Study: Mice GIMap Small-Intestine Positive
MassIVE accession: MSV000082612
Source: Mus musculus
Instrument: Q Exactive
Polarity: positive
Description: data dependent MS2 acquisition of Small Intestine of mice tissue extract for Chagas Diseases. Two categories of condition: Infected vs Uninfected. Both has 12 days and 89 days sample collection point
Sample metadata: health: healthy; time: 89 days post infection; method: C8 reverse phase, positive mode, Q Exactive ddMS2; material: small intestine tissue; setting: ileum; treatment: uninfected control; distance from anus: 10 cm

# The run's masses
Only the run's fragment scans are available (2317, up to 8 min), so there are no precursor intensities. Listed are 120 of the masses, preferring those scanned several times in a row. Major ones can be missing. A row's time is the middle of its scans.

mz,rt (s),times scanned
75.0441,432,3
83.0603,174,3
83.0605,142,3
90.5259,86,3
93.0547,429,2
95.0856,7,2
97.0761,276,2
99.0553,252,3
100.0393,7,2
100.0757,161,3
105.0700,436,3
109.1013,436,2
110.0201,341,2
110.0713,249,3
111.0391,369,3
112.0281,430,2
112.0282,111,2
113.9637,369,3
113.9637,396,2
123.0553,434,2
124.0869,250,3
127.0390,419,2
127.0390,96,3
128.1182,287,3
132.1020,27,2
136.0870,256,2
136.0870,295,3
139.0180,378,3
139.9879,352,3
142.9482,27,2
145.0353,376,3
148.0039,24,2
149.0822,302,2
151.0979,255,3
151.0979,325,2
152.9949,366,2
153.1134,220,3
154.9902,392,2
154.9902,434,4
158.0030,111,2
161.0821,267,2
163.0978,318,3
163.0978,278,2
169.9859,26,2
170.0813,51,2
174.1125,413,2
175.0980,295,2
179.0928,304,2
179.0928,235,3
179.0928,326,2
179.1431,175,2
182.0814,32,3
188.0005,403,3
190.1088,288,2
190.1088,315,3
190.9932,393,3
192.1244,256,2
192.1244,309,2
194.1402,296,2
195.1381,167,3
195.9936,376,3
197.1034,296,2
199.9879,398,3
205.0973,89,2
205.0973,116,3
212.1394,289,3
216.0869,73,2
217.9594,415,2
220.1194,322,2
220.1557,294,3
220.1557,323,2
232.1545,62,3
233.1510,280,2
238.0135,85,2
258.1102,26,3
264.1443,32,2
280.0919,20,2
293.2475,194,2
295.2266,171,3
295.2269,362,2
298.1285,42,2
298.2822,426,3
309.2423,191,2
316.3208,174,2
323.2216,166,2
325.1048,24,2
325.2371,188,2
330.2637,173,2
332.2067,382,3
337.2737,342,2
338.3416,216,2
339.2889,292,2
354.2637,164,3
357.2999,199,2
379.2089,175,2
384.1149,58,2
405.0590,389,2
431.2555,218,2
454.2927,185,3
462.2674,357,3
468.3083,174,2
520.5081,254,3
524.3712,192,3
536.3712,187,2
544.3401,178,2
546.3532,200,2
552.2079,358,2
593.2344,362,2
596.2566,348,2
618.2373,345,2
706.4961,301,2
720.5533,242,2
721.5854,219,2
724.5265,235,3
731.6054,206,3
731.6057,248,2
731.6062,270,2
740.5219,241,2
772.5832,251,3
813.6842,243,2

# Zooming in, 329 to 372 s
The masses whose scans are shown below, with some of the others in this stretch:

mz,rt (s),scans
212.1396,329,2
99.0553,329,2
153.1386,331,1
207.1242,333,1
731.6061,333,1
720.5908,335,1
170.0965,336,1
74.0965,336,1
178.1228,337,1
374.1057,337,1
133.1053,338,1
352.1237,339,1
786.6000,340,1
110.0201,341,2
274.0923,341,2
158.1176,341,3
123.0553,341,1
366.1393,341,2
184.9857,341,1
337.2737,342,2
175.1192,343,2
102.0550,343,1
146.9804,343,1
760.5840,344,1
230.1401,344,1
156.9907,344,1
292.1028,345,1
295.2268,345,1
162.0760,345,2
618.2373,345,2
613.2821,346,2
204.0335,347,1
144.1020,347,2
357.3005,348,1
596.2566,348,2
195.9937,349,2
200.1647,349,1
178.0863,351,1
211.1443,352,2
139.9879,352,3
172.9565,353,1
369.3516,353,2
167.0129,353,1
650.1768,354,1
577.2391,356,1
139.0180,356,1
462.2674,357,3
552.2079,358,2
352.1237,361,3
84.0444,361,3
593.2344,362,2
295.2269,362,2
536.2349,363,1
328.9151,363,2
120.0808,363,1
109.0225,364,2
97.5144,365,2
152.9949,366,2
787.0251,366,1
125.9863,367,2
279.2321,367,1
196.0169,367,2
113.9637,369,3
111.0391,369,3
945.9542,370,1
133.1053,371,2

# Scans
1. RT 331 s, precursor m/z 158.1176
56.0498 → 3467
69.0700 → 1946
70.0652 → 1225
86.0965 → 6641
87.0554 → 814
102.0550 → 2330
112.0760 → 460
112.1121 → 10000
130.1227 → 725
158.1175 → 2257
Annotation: Likely formula C8H15NO2 ([M+H]+, ion C8H16NO2+). Likely class: Carboxylic acids and derivatives.
Assigned peaks: m/z 158.1175 C8H16NO2+ precursor | m/z 130.1227 C7H16NO+ (CO lost) | m/z 112.1121 C7H14N+ (CH2O2 lost) | m/z 112.0760 C6H10NO+ (C2H6O lost) | m/z 102.0550 C4H8NO2+ (C4H8 lost) | m/z 86.0965 C5H12N+ (C3H4O2 lost) | m/z 70.0652 C4H8N+ (C4H8O2 lost) | m/z 69.0700 C5H9+ (C3H7NO2 lost) | m/z 56.0498 C3H6N+
Structure candidates for C8H15NO2 [M+H]+, most likely first: 2-(ethenylamino)-4-methylpentanoic acid, C=CNC(CC(C)C)C(=O)O: 0.13 | 2-methyl-4-(2-methylpropyl)-1,3-oxazolidin-5-one, CC(C)CC1NC(C)OC1=O: 0.04 | not listed: 0.83

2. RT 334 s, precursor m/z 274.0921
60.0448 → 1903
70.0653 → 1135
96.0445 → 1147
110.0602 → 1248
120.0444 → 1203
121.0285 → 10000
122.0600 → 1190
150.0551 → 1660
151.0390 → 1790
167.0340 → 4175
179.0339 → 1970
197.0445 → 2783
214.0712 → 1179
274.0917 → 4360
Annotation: Likely formula C11H19NO9 ([M+H-2H2O]+, ion C11H16NO7+). Likely class: Organooxygen compounds.
Assigned peaks: m/z 274.0917 C11H16NO7+ precursor | m/z 214.0712 C9H12NO5+ (C2H4O2 lost) | m/z 197.0445 C9H9O5+ (C2H7NO2 lost) | m/z 179.0339 C9H7O4+ | m/z 167.0340 C8H7O4+ | m/z 151.0390 C8H7O3+ | m/z 150.0551 C8H8NO2+ | m/z 122.0600 C7H8NO+ | m/z 121.0285 C7H5O2+ | m/z 120.0444 C7H6NO+ | m/z 110.0602 C6H8NO+ | m/z 96.0445 C5H6NO+ | m/z 70.0653 C4H8N+ | m/z 60.0448 C2H6NO+

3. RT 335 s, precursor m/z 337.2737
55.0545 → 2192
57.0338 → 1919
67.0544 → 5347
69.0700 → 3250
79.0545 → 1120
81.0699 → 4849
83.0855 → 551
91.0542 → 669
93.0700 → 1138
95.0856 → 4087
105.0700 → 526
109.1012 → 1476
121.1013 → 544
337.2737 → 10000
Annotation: The ion is C21H37O3+.
Assigned peaks: m/z 337.2737 C21H37O3+ precursor | m/z 121.1013 C9H13+ | m/z 109.1012 C8H13+ | m/z 105.0700 C8H9+ | m/z 95.0856 C7H11+ | m/z 93.0700 C7H9+ | m/z 91.0542 C7H7+ | m/z 83.0855 C6H11+ | m/z 81.0699 C6H9+ | m/z 79.0545 C6H7+ | m/z 69.0700 C5H9+ | m/z 67.0544 C5H7+ | m/z 57.0338 C3H5O+ | m/z 55.0545 C4H7+

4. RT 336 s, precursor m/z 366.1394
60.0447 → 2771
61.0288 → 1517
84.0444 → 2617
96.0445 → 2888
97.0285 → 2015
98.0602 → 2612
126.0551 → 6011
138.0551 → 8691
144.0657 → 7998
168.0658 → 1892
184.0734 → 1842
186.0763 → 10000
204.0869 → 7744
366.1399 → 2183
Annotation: The ion is C14H24NO10+. Likely class: Organooxygen compounds.
Assigned peaks: m/z 366.1399 C14H24NO10+ precursor | m/z 204.0869 C8H14NO5+ | m/z 186.0763 C8H12NO4+ | m/z 168.0658 C8H10NO3+ | m/z 144.0657 C6H10NO3+ | m/z 138.0551 C7H8NO2+ | m/z 126.0551 C6H8NO2+ | m/z 98.0602 C5H8NO+ | m/z 97.0285 C5H5O2+ | m/z 96.0445 C5H6NO+ | m/z 84.0444 C4H6NO+ | m/z 61.0288 C2H5O2+ | m/z 60.0447 C2H6NO+

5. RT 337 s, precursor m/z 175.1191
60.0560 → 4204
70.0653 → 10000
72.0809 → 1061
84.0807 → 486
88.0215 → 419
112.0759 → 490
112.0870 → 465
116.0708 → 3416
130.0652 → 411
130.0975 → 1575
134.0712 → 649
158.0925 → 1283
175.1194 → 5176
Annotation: Putatively Arginine (C6H14N4O2, [M+H]+): NC(N)=NCCCC(N)C(=O)O. Belongs to Organic acids and derivatives > Carboxylic acids and derivatives.
Assigned peaks: m/z 175.1194 C6H15N4O2+ precursor | m/z 158.0925 C6H12N3O2+ (NH3 lost) | m/z 130.0975 C5H12N3O+ (CH3NO lost) | m/z 116.0708 C5H10NO2+ (*CCCC(N)C(=O)O) | m/z 112.0870 C5H10N3+ (CH5NO2 lost) | m/z 72.0809 C4H10N+ | m/z 70.0653 C4H8N+

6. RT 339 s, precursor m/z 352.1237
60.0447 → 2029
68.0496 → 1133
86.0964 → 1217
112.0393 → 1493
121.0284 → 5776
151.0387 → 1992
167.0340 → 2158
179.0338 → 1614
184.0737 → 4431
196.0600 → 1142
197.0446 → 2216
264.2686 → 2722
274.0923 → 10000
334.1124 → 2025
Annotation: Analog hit: Aceneuramic acid | CC(=O)NC(C(O)CC(=O)C(=O)O)C(O)C(O)C(O)CO | [M+H]+ | delta +42.0106 | +C2H2O. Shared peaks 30, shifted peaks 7. Ion C13H22NO10+, neutral C13H21NO10. Most simply an acetyl group added, position undetermined. The scaffold is a hypothesis.
Assigned peaks: m/z 334.1124 C13H20NO9+ (H2O lost) | m/z 274.0923 C11H16NO7+ (C2H6O3 lost) | m/z 179.0338 C9H7O4+ | m/z 167.0340 C8H7O4+ | m/z 151.0387 C8H7O3+ | m/z 121.0284 C7H5O2+ | m/z 112.0393 C5H6NO2+ | m/z 68.0496 C4H6N+ | m/z 60.0447 C2H6NO+

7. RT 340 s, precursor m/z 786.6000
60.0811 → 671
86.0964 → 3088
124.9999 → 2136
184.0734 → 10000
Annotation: PC 36:2, C44H84NO8P, [M+H]+; phosphatidylcholine by its class-specific fragments.
Assigned peaks: m/z 184.0734 C5H15NO4P+ | m/z 124.9999 C2H6O4P+ | m/z 86.0964 C5H12N+ | m/z 60.0811 C3H10N+

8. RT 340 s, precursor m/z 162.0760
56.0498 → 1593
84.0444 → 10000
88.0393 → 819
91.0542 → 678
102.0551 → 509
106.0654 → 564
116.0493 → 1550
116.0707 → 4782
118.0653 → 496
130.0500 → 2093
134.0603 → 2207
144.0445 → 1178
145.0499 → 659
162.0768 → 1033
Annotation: Formula C6H11NO4, ion [M+H]+. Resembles Glutamic acid gamma methyl ester (C(=O)(O)C(N)CCC(=O)OC) but not peak for peak; possibly an isomer.
Assigned peaks: m/z 162.0768 C6H12NO4+ precursor | m/z 145.0499 C6H9O4+ (NH3 lost) | m/z 130.0500 C5H8NO3+ (CH4O lost) | m/z 116.0707 C5H10NO2+ (CH2O2 lost) | m/z 102.0551 C4H8NO2+ (C2H4O2 lost) | m/z 84.0444 C4H6NO+ (C2H6O3 lost) | m/z 56.0498 C3H6N+

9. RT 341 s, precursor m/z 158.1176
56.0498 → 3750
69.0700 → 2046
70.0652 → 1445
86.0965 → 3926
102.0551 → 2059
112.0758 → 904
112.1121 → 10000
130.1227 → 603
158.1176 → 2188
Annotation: Likely formula C8H15NO2 ([M+H]+, ion C8H16NO2+). Likely class: Carboxylic acids and derivatives.
Assigned peaks: m/z 158.1176 C8H16NO2+ precursor | m/z 130.1227 C7H16NO+ (CO lost) | m/z 112.1121 C7H14N+ (CH2O2 lost) | m/z 112.0758 C6H10NO+ (C2H6O lost) | m/z 102.0551 C4H8NO2+ (C4H8 lost) | m/z 86.0965 C5H12N+ (C3H4O2 lost) | m/z 70.0652 C4H8N+ (C4H8O2 lost) | m/z 69.0700 C5H9+ (C3H7NO2 lost) | m/z 56.0498 C3H6N+
Structure candidates for C8H15NO2 [M+H]+, most likely first: 2-(ethenylamino)-4-methylpentanoic acid, C=CNC(CC(C)C)C(=O)O: 0.13 | 2-methyl-4-(2-methylpropyl)-1,3-oxazolidin-5-one, CC(C)CC1NC(C)OC1=O: 0.04 | not listed: 0.83

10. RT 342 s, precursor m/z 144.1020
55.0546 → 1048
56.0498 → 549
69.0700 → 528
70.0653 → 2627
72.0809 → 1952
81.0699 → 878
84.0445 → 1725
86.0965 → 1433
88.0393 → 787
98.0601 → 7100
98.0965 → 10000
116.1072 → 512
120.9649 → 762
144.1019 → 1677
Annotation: The ion is C7H14NO2+.
Assigned peaks: m/z 144.1019 C7H14NO2+ precursor | m/z 116.1072 C6H14NO+ (CO lost) | m/z 98.0965 C6H12N+ (CH2O2 lost) | m/z 98.0601 C5H8NO+ (C2H6O lost) | m/z 88.0393 C3H6NO2+ (C4H8 lost) | m/z 86.0965 C5H12N+ (C2H2O2 lost) | m/z 84.0445 C4H6NO+ (C3H8O lost) | m/z 81.0699 C6H9+ (CH5NO2 lost) | m/z 72.0809 C4H10N+ (C3H4O2 lost) | m/z 70.0653 C4H8N+ (C3H6O2 lost) | m/z 69.0700 C5H9+ (C2H5NO2 lost) | m/z 56.0498 C3H6N+ (C4H8O2 lost) | m/z 55.0546 C4H7+ (C3H7NO2 lost)

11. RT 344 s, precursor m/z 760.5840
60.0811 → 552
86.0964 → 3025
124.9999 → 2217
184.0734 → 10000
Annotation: Lipid: PC 34:1 (C42H82NO8P, [M+H]+).
Assigned peaks: m/z 184.0734 C5H15NO4P+ | m/z 124.9999 C2H6O4P+ | m/z 86.0964 C5H12N+ | m/z 60.0811 C3H10N+

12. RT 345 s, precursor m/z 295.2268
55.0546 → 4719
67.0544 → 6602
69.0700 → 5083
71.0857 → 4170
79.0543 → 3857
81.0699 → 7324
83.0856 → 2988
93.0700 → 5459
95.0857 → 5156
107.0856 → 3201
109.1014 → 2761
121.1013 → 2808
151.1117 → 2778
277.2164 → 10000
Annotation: The ion is C18H31O3+.
Assigned peaks: m/z 277.2164 C18H29O2+ (H2O lost) | m/z 151.1117 C10H15O+ | m/z 121.1013 C9H13+ | m/z 109.1014 C8H13+ | m/z 107.0856 C8H11+ | m/z 95.0857 C7H11+ | m/z 93.0700 C7H9+ | m/z 83.0856 C6H11+ | m/z 81.0699 C6H9+ | m/z 79.0543 C6H7+ | m/z 71.0857 C5H11+ | m/z 69.0700 C5H9+ | m/z 67.0544 C5H7+ | m/z 55.0546 C4H7+

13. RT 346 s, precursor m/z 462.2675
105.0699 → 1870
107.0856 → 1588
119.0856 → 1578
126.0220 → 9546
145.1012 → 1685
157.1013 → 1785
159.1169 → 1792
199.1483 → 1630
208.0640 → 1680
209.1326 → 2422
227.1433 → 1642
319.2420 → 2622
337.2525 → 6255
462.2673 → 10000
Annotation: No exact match. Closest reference: Taurocholic acid, CC(CCC(=O)NCCS(=O)(=O)O)C1CCC2C3C(O)CC4CC(O)CCC4(C)C3CC(O)C12C ([M+H-2H2O]+ 480.2778), shifted by -18.0106 (-H2O). 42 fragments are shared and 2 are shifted. Ion formula C26H40NO4S+.
Assigned peaks: m/z 462.2673 C26H40NO4S+ precursor | m/z 337.2525 C24H33O+ | m/z 319.2420 C24H31+ | m/z 209.1326 C16H17+ | m/z 208.0640 C7H14NO4S+ | m/z 199.1483 C15H19+ | m/z 159.1169 C12H15+ | m/z 157.1013 C12H13+ | m/z 145.1012 C11H13+ | m/z 126.0220 C2H8NO3S+ | m/z 119.0856 C9H11+ | m/z 107.0856 C8H11+ | m/z 105.0699 C8H9+

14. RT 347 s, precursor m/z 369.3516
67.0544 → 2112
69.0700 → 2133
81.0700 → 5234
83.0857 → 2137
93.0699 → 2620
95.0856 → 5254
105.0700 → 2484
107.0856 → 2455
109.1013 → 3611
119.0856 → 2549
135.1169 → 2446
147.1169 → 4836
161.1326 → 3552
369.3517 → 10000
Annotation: The ion is C27H45+. Likely class: Steroids and steroid derivatives.
Assigned peaks: m/z 369.3517 C27H45+ precursor | m/z 161.1326 C12H17+ | m/z 147.1169 C11H15+ | m/z 135.1169 C10H15+ | m/z 119.0856 C9H11+ | m/z 109.1013 C8H13+ | m/z 107.0856 C8H11+ | m/z 105.0700 C8H9+ | m/z 95.0856 C7H11+ | m/z 93.0699 C7H9+ | m/z 83.0857 C6H11+ | m/z 81.0700 C6H9+ | m/z 69.0700 C5H9+ | m/z 67.0544 C5H7+

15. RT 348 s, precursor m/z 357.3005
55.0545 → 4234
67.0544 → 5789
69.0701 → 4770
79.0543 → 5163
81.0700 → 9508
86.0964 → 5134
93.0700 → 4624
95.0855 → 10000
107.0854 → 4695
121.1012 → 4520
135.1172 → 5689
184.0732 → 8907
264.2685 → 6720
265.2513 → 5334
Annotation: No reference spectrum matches. Formula: undetermined. Fragments with one fitting formula: 135.1172 C10H15+, 121.1012 C9H13+, 107.0854 C8H11+, 95.0855 C7H11+, 93.0700 C7H9+, 86.0964 C5H12N+, 81.0700 C6H9+, 79.0543 C6H7+, 69.0701 C5H9+, 67.0544 C5H7+, 55.0545 C4H7+.

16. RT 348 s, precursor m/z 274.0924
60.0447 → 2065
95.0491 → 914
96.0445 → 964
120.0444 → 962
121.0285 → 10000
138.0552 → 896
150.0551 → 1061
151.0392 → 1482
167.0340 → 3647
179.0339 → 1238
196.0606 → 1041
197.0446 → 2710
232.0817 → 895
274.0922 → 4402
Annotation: The ion is C11H16NO7+.
Assigned peaks: m/z 274.0922 C11H16NO7+ precursor | m/z 232.0817 C9H14NO6+ (C2H2O lost) | m/z 197.0446 C9H9O5+ (C2H7NO2 lost) | m/z 196.0606 C9H10NO4+ (C2H6O3 lost) | m/z 179.0339 C9H7O4+ | m/z 167.0340 C8H7O4+ | m/z 151.0392 C8H7O3+ | m/z 150.0551 C8H8NO2+ | m/z 138.0552 C7H8NO2+ | m/z 121.0285 C7H5O2+ | m/z 120.0444 C7H6NO+ | m/z 96.0445 C5H6NO+ | m/z 95.0491 C6H7O+ | m/z 60.0447 C2H6NO+

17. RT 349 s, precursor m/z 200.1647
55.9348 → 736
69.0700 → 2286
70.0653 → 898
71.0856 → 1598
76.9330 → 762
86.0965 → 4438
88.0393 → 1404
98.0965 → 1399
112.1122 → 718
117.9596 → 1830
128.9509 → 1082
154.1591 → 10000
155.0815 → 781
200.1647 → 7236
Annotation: The ion is C11H22NO2+. Likely class: Carboxylic acids and derivatives.
Assigned peaks: m/z 200.1647 C11H22NO2+ precursor | m/z 154.1591 C10H20N+ (CH2O2 lost) | m/z 112.1122 C7H14N+ (C4H8O2 lost) | m/z 98.0965 C6H12N+ | m/z 88.0393 C3H6NO2+ | m/z 86.0965 C5H12N+ | m/z 71.0856 C5H11+ | m/z 70.0653 C4H8N+ | m/z 69.0700 C5H9+

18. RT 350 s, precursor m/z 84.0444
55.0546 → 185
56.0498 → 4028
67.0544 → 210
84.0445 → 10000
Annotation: The ion is C4H6NO+. May be an in-source fragment.
Assigned peaks: m/z 84.0445 C4H6NO+ precursor | m/z 56.0498 C3H6N+ (CO lost)

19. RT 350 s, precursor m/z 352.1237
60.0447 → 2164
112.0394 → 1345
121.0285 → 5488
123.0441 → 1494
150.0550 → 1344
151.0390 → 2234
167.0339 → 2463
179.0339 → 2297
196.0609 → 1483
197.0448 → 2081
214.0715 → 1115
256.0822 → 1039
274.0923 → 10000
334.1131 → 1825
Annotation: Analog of Aceneuramic acid (CC(=O)NC(C(O)CC(=O)C(=O)O)C(O)C(O)C(O)CO); mass difference +42.0106, +C2H2O. (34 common, 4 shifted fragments) So [M+H]+ of C13H21NO10. Probably an acetyl group added; the site is not known. The formula is firmer than the structure.
Assigned peaks: m/z 334.1131 C13H20NO9+ (H2O lost) | m/z 274.0923 C11H16NO7+ (C2H6O3 lost) | m/z 256.0822 C11H14NO6+ | m/z 214.0715 C9H12NO5+ | m/z 179.0339 C9H7O4+ | m/z 167.0339 C8H7O4+ | m/z 151.0390 C8H7O3+ | m/z 150.0550 C8H8NO2+ | m/z 123.0441 C7H7O2+ | m/z 121.0285 C7H5O2+ | m/z 112.0394 C5H6NO2+ | m/z 60.0447 C2H6NO+

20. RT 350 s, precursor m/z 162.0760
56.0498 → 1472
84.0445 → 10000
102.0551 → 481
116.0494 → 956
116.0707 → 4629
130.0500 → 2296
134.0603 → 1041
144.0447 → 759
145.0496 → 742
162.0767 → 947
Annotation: [M+H]+, C6H11NO4, COC(=O)CCC(N)C(=O)O, Glutamic acid gamma methyl ester [level 2].
Assigned peaks: m/z 162.0767 C6H12NO4+ precursor | m/z 145.0496 C6H9O4+ (NH3 lost) | m/z 130.0500 C5H8NO3+ (CH4O lost) | m/z 116.0707 C5H10NO2+ (CH2O2 lost) | m/z 102.0551 C4H8NO2+ (*CCC(N)C(=O)O) | m/z 84.0445 C4H6NO+ (C2H6O3 lost) | m/z 56.0498 C3H6N+

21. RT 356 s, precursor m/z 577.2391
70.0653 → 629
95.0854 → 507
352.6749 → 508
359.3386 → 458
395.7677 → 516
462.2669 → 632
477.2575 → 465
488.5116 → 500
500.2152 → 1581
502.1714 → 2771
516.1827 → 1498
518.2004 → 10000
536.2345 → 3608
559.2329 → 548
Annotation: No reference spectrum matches. Formula: undetermined. Fragments with one fitting formula: 95.0854 C7H11+, 70.0653 C4H8N+.

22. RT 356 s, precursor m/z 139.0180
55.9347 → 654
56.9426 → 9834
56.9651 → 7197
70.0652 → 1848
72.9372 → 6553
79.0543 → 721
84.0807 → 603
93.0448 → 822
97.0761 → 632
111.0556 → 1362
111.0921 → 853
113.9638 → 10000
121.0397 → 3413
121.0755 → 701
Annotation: Reads as inorganic or metal-containing ion.

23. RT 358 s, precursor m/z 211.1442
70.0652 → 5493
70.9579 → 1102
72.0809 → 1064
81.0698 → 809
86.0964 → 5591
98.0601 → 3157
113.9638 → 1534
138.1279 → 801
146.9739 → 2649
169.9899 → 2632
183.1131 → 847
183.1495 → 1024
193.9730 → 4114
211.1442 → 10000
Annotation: [M+H]+ of C11H18N2O2; probably Cyclo(proline-leucine), CC(C)CC1NC(=O)C2CCCN2C1=O or a near isomer.
Assigned peaks: m/z 211.1442 C11H19N2O2+ precursor | m/z 183.1495 C10H19N2O+ (CO lost) | m/z 183.1131 C9H15N2O2+ (C2H4 lost) | m/z 138.1279 C9H16N+ (C2H3NO2 lost) | m/z 98.0601 C5H8NO+ | m/z 86.0964 C5H12N+ | m/z 81.0698 C6H9+ | m/z 72.0809 C4H10N+ | m/z 70.0652 C4H8N+
Structure candidates for C11H18N2O2 [M+H]+, most likely first: Cyclo(proline-leucine), CC(C)CC1NC(=O)C2CCCN2C1=O: 0.39 | not listed: 0.61

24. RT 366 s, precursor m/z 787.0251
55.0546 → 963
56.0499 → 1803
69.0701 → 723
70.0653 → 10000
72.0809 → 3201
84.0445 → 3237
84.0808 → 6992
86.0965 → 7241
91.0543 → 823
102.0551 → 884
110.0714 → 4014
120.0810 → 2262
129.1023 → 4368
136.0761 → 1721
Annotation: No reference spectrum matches. Formula: undetermined. Fragments with one fitting formula: 136.0761 C8H10NO+, 129.1023 C6H13N2O+, 120.0810 C8H10N+, 110.0714 C5H8N3+, 102.0551 C4H8NO2+, 91.0543 C7H7+, 86.0965 C5H12N+, 84.0808 C5H10N+, 84.0445 C4H6NO+, 72.0809 C4H10N+, 70.0653 C4H8N+, 69.0701 C5H9+, 56.0499 C3H6N+, 55.0546 C4H7+.

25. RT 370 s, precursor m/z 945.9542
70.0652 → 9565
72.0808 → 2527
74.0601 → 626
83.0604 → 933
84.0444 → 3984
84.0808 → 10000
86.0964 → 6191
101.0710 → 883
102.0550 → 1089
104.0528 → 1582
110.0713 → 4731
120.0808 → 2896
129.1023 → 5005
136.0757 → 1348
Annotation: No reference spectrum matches. Formula: undetermined. Fragments with one fitting formula: 136.0757 C8H10NO+, 129.1023 C6H13N2O+, 120.0808 C8H10N+, 110.0713 C5H8N3+, 102.0550 C4H8NO2+, 101.0710 C4H9N2O+, 86.0964 C5H12N+, 84.0808 C5H10N+, 84.0444 C4H6NO+, 83.0604 C4H7N2+, 74.0601 C3H8NO+, 72.0808 C4H10N+, 70.0652 C4H8N+.

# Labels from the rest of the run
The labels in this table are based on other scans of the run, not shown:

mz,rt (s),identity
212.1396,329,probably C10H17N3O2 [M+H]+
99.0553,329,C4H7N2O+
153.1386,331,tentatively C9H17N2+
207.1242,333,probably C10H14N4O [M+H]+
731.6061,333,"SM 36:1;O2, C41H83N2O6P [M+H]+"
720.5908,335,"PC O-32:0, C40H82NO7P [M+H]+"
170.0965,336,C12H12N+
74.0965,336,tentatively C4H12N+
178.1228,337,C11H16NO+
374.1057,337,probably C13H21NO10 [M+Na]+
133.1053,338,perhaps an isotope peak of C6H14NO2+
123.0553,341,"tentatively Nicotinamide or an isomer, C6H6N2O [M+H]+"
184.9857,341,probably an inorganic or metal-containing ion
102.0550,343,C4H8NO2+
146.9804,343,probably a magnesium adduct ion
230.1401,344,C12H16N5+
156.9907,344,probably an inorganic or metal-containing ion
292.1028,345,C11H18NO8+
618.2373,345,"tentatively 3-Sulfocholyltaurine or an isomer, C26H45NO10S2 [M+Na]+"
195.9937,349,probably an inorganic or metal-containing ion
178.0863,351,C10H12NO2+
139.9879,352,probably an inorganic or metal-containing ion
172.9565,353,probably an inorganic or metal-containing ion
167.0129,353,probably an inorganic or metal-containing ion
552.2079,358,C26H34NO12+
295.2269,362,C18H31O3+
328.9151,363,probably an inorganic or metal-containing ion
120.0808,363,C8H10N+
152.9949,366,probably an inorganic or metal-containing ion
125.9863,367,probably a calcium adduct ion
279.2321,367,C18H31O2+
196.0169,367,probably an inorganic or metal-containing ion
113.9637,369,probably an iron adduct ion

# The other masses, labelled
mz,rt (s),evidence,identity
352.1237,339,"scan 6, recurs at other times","probably C13H21NO10 [M+H]+ (perhaps background, or a peak's tail)"
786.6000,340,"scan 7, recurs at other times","PC 36:2, C44H84NO8P [M+H]+ (perhaps background, or a peak's tail)"
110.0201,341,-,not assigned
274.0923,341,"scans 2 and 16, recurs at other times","probably C11H19NO9 [M+H-2H2O]+ (perhaps background, or a peak's tail)"
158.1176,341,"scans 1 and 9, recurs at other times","probably C8H15NO2 [M+H]+ (perhaps background, or a peak's tail)"
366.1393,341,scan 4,C14H24NO10+
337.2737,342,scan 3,C21H37O3+
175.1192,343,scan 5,"putatively Arginine, C6H14N4O2 [M+H]+"
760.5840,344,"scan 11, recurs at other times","PC 34:1, C42H82NO8P [M+H]+ (perhaps background, or a peak's tail)"
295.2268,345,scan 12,C18H31O3+
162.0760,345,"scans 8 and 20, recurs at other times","putatively Glutamic acid gamma methyl ester, C6H11NO4 [M+H]+ (perhaps background, or a peak's tail)"
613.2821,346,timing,probably [M+NH4]+ of the molecule that gives 618.2373 (tentatively 3-Sulfocholyltaurine or an isomer)
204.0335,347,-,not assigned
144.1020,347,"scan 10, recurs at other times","C7H14NO2+ (perhaps background, or a peak's tail)"
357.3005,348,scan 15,not assigned
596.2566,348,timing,probably [M+H]+ of the molecule that gives 618.2373 (tentatively 3-Sulfocholyltaurine or an isomer)
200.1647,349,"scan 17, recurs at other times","C11H22NO2+ (perhaps background, or a peak's tail)"
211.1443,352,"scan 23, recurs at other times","likely Cyclo(proline-leucine) or an isomer, C11H18N2O2 [M+H]+ (perhaps background, or a peak's tail)"
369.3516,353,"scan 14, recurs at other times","C27H45+ (perhaps background, or a peak's tail)"
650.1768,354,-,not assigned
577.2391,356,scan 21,not assigned
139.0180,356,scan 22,probably an inorganic or metal-containing ion
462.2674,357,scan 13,C26H40NO4S+
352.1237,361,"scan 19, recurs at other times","probably C13H21NO10 [M+H]+ (perhaps background, or a peak's tail)"
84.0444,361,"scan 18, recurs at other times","C4H6NO+ (perhaps background, or a peak's tail)"
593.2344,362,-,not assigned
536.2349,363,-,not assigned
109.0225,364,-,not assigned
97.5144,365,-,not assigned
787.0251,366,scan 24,not assigned
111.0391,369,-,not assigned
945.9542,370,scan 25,not assigned
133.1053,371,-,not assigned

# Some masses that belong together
- At 345 s, 3 masses probably come from one molecule, tentatively 3-Sulfocholyltaurine or an isomer (C26H45NO10S2): 618.2373 [M+Na]+, 596.2566 [M+H]+ and 613.2821 [M+NH4]+.